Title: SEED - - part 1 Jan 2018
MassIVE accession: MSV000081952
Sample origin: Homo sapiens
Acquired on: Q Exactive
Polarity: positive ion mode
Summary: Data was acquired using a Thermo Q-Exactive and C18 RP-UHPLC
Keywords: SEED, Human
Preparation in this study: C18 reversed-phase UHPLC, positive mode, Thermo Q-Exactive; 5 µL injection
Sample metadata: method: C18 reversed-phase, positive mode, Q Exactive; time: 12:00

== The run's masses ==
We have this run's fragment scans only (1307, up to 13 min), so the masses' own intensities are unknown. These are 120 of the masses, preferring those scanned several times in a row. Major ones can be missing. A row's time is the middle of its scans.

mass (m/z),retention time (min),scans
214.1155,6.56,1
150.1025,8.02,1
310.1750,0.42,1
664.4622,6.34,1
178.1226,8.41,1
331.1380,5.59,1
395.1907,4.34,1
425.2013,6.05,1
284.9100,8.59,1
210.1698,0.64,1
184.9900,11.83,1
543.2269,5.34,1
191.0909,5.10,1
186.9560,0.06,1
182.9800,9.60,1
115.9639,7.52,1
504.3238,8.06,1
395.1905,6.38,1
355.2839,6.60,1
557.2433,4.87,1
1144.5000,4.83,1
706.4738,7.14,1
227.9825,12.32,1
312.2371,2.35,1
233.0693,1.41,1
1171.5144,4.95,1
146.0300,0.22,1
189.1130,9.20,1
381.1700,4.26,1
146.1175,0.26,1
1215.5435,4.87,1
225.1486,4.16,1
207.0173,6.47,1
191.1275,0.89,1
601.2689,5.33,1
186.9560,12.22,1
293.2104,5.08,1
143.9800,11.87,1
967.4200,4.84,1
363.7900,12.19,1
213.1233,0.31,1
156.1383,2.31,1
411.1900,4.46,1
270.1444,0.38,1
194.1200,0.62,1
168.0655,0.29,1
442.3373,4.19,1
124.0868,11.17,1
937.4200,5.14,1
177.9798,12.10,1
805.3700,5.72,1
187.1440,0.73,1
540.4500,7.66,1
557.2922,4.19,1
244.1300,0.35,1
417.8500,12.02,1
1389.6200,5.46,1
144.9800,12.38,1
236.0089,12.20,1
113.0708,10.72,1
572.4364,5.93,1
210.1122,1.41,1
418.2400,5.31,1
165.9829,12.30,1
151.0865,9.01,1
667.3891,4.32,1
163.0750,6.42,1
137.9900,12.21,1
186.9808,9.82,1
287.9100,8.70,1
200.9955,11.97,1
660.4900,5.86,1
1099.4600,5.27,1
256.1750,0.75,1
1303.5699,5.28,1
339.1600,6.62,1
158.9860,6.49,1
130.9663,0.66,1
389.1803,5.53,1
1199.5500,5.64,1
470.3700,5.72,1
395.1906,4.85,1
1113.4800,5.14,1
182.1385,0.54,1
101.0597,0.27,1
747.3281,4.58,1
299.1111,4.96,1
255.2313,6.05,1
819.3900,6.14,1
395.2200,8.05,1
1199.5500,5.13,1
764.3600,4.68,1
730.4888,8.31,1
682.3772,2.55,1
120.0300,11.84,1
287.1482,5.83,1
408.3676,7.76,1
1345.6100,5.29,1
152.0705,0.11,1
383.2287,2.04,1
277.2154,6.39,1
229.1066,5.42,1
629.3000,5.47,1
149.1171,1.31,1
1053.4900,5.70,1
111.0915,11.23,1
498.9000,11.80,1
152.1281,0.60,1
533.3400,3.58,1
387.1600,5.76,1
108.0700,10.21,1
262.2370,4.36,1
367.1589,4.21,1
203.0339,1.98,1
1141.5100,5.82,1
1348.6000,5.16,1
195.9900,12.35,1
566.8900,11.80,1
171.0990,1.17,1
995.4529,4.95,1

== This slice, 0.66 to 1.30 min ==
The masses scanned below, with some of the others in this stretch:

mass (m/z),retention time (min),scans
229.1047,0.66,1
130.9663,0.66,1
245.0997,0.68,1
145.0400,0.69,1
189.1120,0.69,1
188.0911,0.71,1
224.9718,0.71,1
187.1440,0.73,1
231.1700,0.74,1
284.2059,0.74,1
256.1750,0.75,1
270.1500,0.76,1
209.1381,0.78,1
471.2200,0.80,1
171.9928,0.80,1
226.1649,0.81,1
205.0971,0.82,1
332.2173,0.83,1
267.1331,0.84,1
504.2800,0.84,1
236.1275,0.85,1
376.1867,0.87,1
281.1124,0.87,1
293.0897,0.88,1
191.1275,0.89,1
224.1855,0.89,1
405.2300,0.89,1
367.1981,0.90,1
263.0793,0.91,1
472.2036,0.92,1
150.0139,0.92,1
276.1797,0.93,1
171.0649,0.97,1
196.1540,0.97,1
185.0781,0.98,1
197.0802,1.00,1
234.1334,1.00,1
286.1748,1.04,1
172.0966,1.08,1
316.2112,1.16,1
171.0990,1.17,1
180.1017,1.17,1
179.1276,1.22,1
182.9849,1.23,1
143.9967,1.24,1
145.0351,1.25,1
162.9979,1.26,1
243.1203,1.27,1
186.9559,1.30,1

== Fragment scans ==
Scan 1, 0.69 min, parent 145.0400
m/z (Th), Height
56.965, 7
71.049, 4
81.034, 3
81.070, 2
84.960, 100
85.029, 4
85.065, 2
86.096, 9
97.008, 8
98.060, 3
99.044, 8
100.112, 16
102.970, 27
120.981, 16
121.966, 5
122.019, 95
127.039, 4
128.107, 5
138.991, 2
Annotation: No confident match or formula.

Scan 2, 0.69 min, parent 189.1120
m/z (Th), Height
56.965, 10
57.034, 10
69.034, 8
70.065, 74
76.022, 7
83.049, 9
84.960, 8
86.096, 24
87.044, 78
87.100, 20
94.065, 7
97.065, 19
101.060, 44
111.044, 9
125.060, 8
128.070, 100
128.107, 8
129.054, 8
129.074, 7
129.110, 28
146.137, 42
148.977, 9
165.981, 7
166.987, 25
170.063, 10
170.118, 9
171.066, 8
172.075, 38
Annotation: Small ions: 128.107 C7H14NO+, 97.065 C6H9O+, 94.065 C6H8N+, 87.044 C4H7O2+, 86.096 C5H12N+, 83.049 C5H7O+, 70.065 C4H8N+, 69.034 C4H5O+, 57.034 C3H5O+. Commonly read as 86.096 (leucine or isoleucine immonium), 70.065 (proline immonium), though other structures fit.

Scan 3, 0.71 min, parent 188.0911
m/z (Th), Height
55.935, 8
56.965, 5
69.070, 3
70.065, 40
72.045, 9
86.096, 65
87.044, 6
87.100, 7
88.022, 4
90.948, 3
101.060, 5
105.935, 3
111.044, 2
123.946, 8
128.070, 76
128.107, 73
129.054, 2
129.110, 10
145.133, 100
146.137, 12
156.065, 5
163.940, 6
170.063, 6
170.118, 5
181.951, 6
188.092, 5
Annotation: Ion C8H14NO4+, likely [M+H]+ of C8H13NO4; structure open. Likely class: Carboxylic acids and derivatives.
Assigned peaks:
- 188.092 = C8H14NO4+ (precursor)
- 156.065 = C7H10NO3+ (loss of CH4O)
- 128.070 = C6H10NO2+ (loss of C2H4O2)
- 101.060 = C5H9O2+ (loss of C3H5NO2)
- 87.044 = C4H7O2+
- 86.096 = C5H12N+
- 72.045 = C3H6NO+
- 70.065 = C4H8N+

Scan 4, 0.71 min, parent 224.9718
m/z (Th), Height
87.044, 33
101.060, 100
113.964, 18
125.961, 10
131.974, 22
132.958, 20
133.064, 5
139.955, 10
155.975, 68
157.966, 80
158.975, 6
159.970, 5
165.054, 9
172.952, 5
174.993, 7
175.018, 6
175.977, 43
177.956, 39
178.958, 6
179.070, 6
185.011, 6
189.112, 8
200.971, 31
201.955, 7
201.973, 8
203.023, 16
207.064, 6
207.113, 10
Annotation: Unassigned.

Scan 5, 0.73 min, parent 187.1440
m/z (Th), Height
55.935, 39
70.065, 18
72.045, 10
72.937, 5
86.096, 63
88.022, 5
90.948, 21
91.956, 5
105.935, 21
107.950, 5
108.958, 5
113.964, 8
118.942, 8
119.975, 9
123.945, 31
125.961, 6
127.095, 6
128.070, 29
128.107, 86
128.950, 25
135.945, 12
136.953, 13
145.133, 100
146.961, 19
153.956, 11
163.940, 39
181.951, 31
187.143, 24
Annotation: C9H18N2O2, seen as [M+H]+; assigned to N-(5-acetamidopentyl)acetamide, CC(=O)NCCCCCNC(C)=O.
Ranked candidates for C9H18N2O2 [M+H]+:
- 0.91 N-(5-acetamidopentyl)acetamide, CC(=O)NCCCCCNC(C)=O
- 0.09 not listed
Assigned peaks:
- 187.143 = C9H19N2O2+ (precursor)
- 145.133 = C7H17N2O+ (loss of C2H2O)
- 128.107 = C7H14NO+ from *CCCCCNC(C)=O
- 128.070 = C6H10NO2+ (loss of C3H9N)
- 86.096 = C5H12N+
- 72.045 = C3H6NO+
- 70.065 = C4H8N+

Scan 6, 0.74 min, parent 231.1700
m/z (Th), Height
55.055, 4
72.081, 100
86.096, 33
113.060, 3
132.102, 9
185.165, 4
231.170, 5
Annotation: Ion C11H23N2O3+, likely [M+H]+ of C11H22N2O3; structure open.
Ranked candidates for C11H22N2O3 [M+H]+:
- 0.08 Valylleucine, CC(C)CC(NC(=O)C(N)C(C)C)C(=O)O
- 0.05 ValylIsoleucine, CCC(C)C(NC(=O)C(N)C(C)C)C(=O)O
- 0.87 not listed
Assigned peaks:
- 231.170 = C11H23N2O3+ (precursor)
- 132.102 = C6H14NO2+ (loss of C5H9NO)
- 86.096 = C5H12N+
- 72.081 = C4H10N+
- 55.055 = C4H7+

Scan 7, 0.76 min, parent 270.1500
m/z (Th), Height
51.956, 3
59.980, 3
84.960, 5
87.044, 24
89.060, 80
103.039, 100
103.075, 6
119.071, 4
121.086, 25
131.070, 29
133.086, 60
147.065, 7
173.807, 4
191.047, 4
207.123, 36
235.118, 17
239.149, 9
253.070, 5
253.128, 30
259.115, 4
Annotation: Small ions: 121.086 C5H13O3+, 103.075 C5H11O2+, 89.060 C4H9O2+, 87.044 C4H7O2+. Commonly read as 89.060 (polyethylene glycol unit), though other structures fit.

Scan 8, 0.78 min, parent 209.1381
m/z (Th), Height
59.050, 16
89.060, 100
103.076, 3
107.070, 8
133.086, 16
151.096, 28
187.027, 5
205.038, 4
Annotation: Composition C9H21O5+; not identified further.
Assigned peaks:
- 151.096 = C6H15O4+ (loss of C3H6O)
- 133.086 = C6H13O3+ (loss of C3H8O2)
- 107.070 = C4H11O3+
- 89.060 = C4H9O2+
- 59.050 = C3H7O+

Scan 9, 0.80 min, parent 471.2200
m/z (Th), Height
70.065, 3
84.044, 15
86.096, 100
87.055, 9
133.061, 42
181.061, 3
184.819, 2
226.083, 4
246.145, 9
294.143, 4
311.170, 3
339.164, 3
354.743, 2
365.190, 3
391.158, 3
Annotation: Ion C19H31N6O8+, likely [M+H]+ of C19H30N6O8; structure open.
Ranked candidates for C19H30N6O8 [M+H]+:
- 0.20 CC(C)CC(NC(=O)C(CC(N)=O)NC(=O)C1CCC(=O)N1)C(=O)NC(CC(N)=O)C(=O)O (in silico)
- 0.80 not listed
Assigned peaks:
- 246.145 = C10H20N3O4+
- 133.061 = C4H9N2O3+
- 87.055 = C3H7N2O+
- 86.096 = C5H12N+
- 84.044 = C4H6NO+

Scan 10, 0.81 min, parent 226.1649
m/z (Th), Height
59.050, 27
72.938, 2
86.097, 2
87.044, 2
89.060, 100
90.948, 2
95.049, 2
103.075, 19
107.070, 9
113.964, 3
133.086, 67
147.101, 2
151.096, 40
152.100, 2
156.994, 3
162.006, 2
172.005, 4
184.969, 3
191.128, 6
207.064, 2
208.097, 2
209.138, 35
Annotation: Ion C9H24NO5+, likely [M+NH4]+ of C9H20O5; structure open.
Ranked candidates for C9H20O5 [M+NH4]+:
- 0.45 COCCOCCOCCOCCO
- 0.05 3-[2-[2-(2-hydroxyethoxy)ethoxy]ethoxy]propan-1-ol, OCCCOCCOCCOCCO (in silico)
- 0.03 1-[2-[2-(2-hydroxyethoxy)ethoxy]ethoxy]propan-2-ol, CC(O)COCCOCCOCCO (in silico)
- 0.47 not listed
Assigned peaks:
- 209.138 = C9H21O5+ (loss of NH3)
- 191.128 = C9H19O4+ (loss of H2O + NH3)
- 151.096 = C6H15O4+ (loss of C3H9NO)
- 133.086 = C6H13O3+
- 107.070 = C4H11O3+
- 103.075 = C5H11O2+
- 89.060 = C4H9O2+
- 59.050 = C3H7O+

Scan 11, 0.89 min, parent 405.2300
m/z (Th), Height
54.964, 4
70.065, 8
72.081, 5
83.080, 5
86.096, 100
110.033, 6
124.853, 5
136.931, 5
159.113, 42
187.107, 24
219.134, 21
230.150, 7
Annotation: Small ions: 86.096 C5H12N+, 72.081 C4H10N+, 70.065 C4H8N+. Commonly read as 86.096 (leucine or isoleucine immonium), though other structures fit.

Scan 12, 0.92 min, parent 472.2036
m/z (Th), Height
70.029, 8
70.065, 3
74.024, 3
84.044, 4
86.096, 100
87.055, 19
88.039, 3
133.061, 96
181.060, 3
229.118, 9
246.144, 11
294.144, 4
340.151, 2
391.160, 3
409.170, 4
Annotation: Best ion formula, uncertain: C19H30N5O9+.
Ranked candidates for C19H29N5O9 [M+H]+:
- 0.15 CC(C)CC(NC(=O)C(CC(=O)O)NC(=O)C1CCC(=O)N1)C(=O)NC(CC(N)=O)C(=O)O (in silico)
- 0.85 not listed
Assigned peaks:
- 246.144 = C10H20N3O4+
- 229.118 = C10H17N2O4+
- 133.061 = C4H9N2O3+
- 87.055 = C3H7N2O+
- 86.096 = C5H12N+
- 84.044 = C4H6NO+
- 70.029 = C3H4NO+

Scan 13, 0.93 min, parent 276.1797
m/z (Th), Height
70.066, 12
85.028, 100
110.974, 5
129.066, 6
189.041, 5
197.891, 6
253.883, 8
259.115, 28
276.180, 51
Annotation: Composition C13H26NO5+; not identified further. This scan alone may not settle the call.
Assigned peaks:
- 276.180 = C13H26NO5+ (precursor)
- 85.028 = C4H5O2+
- 70.066 = C4H8N+

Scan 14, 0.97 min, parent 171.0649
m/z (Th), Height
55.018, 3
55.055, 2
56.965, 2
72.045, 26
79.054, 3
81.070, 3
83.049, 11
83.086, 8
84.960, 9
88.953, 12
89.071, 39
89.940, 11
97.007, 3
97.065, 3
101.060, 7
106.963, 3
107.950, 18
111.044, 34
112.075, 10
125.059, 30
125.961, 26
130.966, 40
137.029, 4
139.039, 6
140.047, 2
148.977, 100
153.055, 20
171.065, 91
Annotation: Best ion formula, uncertain: C8H11O4+. Some main peaks are unassigned, so the spectrum may be mixed.

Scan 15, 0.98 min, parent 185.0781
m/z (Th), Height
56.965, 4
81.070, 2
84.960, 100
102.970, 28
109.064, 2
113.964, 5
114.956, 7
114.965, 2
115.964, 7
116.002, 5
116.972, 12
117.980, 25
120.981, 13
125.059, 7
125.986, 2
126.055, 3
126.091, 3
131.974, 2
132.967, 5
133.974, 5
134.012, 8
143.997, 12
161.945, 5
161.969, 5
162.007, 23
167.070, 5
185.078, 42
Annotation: Reads as inorganic or metal-containing ion.

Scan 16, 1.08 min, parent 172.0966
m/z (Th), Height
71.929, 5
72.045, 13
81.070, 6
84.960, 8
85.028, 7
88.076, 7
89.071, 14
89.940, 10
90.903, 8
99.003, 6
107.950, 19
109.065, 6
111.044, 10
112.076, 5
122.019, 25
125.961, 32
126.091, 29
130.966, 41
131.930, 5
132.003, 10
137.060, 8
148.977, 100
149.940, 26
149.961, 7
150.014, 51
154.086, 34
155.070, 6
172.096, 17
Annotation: Ion C8H14NO3+, likely [M+H]+ of C8H13NO3; structure open. Some main peaks are unassigned, so the spectrum may be mixed.

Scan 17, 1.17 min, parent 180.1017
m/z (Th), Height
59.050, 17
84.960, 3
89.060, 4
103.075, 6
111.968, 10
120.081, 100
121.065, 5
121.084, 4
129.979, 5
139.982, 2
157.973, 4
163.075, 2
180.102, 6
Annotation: Likely Methyl l-phenylalaninate, COC(=O)C(N)Cc1ccccc1 (C10H13NO2, [M+H]+).
Ranked candidates for C10H13NO2 [M+H]+:
- 0.87 Methyl l-phenylalaninate, COC(=O)C(N)Cc1ccccc1
- 0.13 not listed
Assigned peaks:
- 180.102 = C10H14NO2+ (precursor)
- 121.065 = C8H9O+ (loss of C2H5NO)
- 120.081 = C8H10N+ phenylalanine immonium
- 103.075 = C5H11O2+ (loss of C5H3N)
- 59.050 = C3H7O+

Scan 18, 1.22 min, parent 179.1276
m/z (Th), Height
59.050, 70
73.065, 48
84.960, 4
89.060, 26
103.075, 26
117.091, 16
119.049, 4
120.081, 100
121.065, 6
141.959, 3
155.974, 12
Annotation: Small ions: 120.081 C8H10N+, 103.075 C5H11O2+, 89.060 C4H9O2+, 73.065 C4H9O+, 59.050 C3H7O+. Commonly read as 120.081 (phenylalanine immonium), 89.060 (polyethylene glycol unit), though other structures fit.

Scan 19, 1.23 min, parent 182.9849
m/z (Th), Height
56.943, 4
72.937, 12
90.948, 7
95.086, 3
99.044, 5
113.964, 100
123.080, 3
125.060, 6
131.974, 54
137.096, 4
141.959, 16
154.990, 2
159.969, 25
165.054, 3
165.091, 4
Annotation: Reads as inorganic or metal-containing ion.

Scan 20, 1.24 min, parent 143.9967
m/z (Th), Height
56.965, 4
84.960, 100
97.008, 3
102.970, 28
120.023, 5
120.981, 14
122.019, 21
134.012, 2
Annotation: Reads as inorganic or metal-containing ion.

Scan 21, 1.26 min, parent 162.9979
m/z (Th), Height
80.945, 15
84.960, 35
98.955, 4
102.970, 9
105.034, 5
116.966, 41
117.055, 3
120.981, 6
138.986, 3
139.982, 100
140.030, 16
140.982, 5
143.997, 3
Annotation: Reads as inorganic or metal-containing ion. This scan alone may not settle the call.

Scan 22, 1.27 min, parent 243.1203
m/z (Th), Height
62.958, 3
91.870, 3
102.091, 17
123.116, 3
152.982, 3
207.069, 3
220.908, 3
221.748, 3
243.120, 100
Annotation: Best ion formula, uncertain: C10H20NaO5+. This ion alone may not settle the call.

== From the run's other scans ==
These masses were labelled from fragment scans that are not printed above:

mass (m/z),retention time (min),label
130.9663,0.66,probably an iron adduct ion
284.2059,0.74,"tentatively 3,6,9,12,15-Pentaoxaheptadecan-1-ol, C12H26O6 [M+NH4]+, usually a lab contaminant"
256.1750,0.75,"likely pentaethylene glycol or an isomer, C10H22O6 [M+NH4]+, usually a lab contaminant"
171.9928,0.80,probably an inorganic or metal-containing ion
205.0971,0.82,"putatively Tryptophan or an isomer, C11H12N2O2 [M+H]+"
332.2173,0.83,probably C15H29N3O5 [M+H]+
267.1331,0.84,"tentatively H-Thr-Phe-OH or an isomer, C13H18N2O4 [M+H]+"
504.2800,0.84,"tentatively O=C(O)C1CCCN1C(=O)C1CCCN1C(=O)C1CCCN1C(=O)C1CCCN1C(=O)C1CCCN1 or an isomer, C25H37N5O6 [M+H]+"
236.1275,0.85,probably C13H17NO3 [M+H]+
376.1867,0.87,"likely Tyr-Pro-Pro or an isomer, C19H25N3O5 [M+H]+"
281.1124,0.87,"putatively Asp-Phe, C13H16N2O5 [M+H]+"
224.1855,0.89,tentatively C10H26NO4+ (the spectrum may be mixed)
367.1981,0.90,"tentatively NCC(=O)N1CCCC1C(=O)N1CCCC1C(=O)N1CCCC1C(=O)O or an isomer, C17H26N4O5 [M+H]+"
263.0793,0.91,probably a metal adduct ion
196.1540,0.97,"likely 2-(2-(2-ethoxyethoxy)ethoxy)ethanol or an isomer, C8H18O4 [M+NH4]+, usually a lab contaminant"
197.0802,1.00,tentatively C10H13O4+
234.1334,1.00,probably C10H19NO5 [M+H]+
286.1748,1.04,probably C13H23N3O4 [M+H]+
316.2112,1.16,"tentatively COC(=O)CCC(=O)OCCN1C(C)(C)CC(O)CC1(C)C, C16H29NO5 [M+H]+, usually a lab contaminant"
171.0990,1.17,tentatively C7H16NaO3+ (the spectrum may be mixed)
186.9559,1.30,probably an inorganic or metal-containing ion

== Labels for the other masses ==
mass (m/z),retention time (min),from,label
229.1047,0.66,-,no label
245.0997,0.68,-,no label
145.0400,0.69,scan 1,no label
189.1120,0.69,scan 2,no label
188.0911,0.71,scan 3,probably C8H13NO4 [M+H]+
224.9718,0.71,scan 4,no label
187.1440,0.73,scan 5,"N-(5-acetamidopentyl)acetamide, C9H18N2O2 [M+H]+"
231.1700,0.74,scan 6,probably C11H22N2O3 [M+H]+
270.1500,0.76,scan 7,no label
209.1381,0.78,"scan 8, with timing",probably [M+H]+ of the molecule that gives 226.1649 (C9H20O5)
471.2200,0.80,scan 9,probably C19H30N6O8 [M+H]+
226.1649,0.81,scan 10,probably C9H20O5 [M+NH4]+
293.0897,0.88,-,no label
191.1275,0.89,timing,probably [M+H-H2O]+ of the molecule that gives 226.1649 (C9H20O5)
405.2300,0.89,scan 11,no label
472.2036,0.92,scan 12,tentatively C19H30N5O9+
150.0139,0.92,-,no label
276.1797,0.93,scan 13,probably C13H26NO5+
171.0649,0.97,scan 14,tentatively C8H11O4+ (the spectrum may be mixed)
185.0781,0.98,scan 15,probably an inorganic or metal-containing ion
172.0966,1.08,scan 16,probably C8H13NO3 [M+H]+ (the spectrum may be mixed)
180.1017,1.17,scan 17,"likely Methyl l-phenylalaninate, C10H13NO2 [M+H]+"
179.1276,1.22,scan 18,no label
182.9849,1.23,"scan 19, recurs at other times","probably an inorganic or metal-containing ion (perhaps background, or a peak's tail)"
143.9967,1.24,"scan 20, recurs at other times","probably an inorganic or metal-containing ion (perhaps background, or a peak's tail)"
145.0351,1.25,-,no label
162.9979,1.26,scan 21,probably an inorganic or metal-containing ion
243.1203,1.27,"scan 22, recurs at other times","tentatively C10H20NaO5+ (perhaps background, or a peak's tail)"

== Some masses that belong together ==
- At 0.81 min, 3 masses probably come from one molecule, C9H20O5: 226.1649 [M+NH4]+, 209.1381 [M+H]+ and 191.1275 [M+H-H2O]+.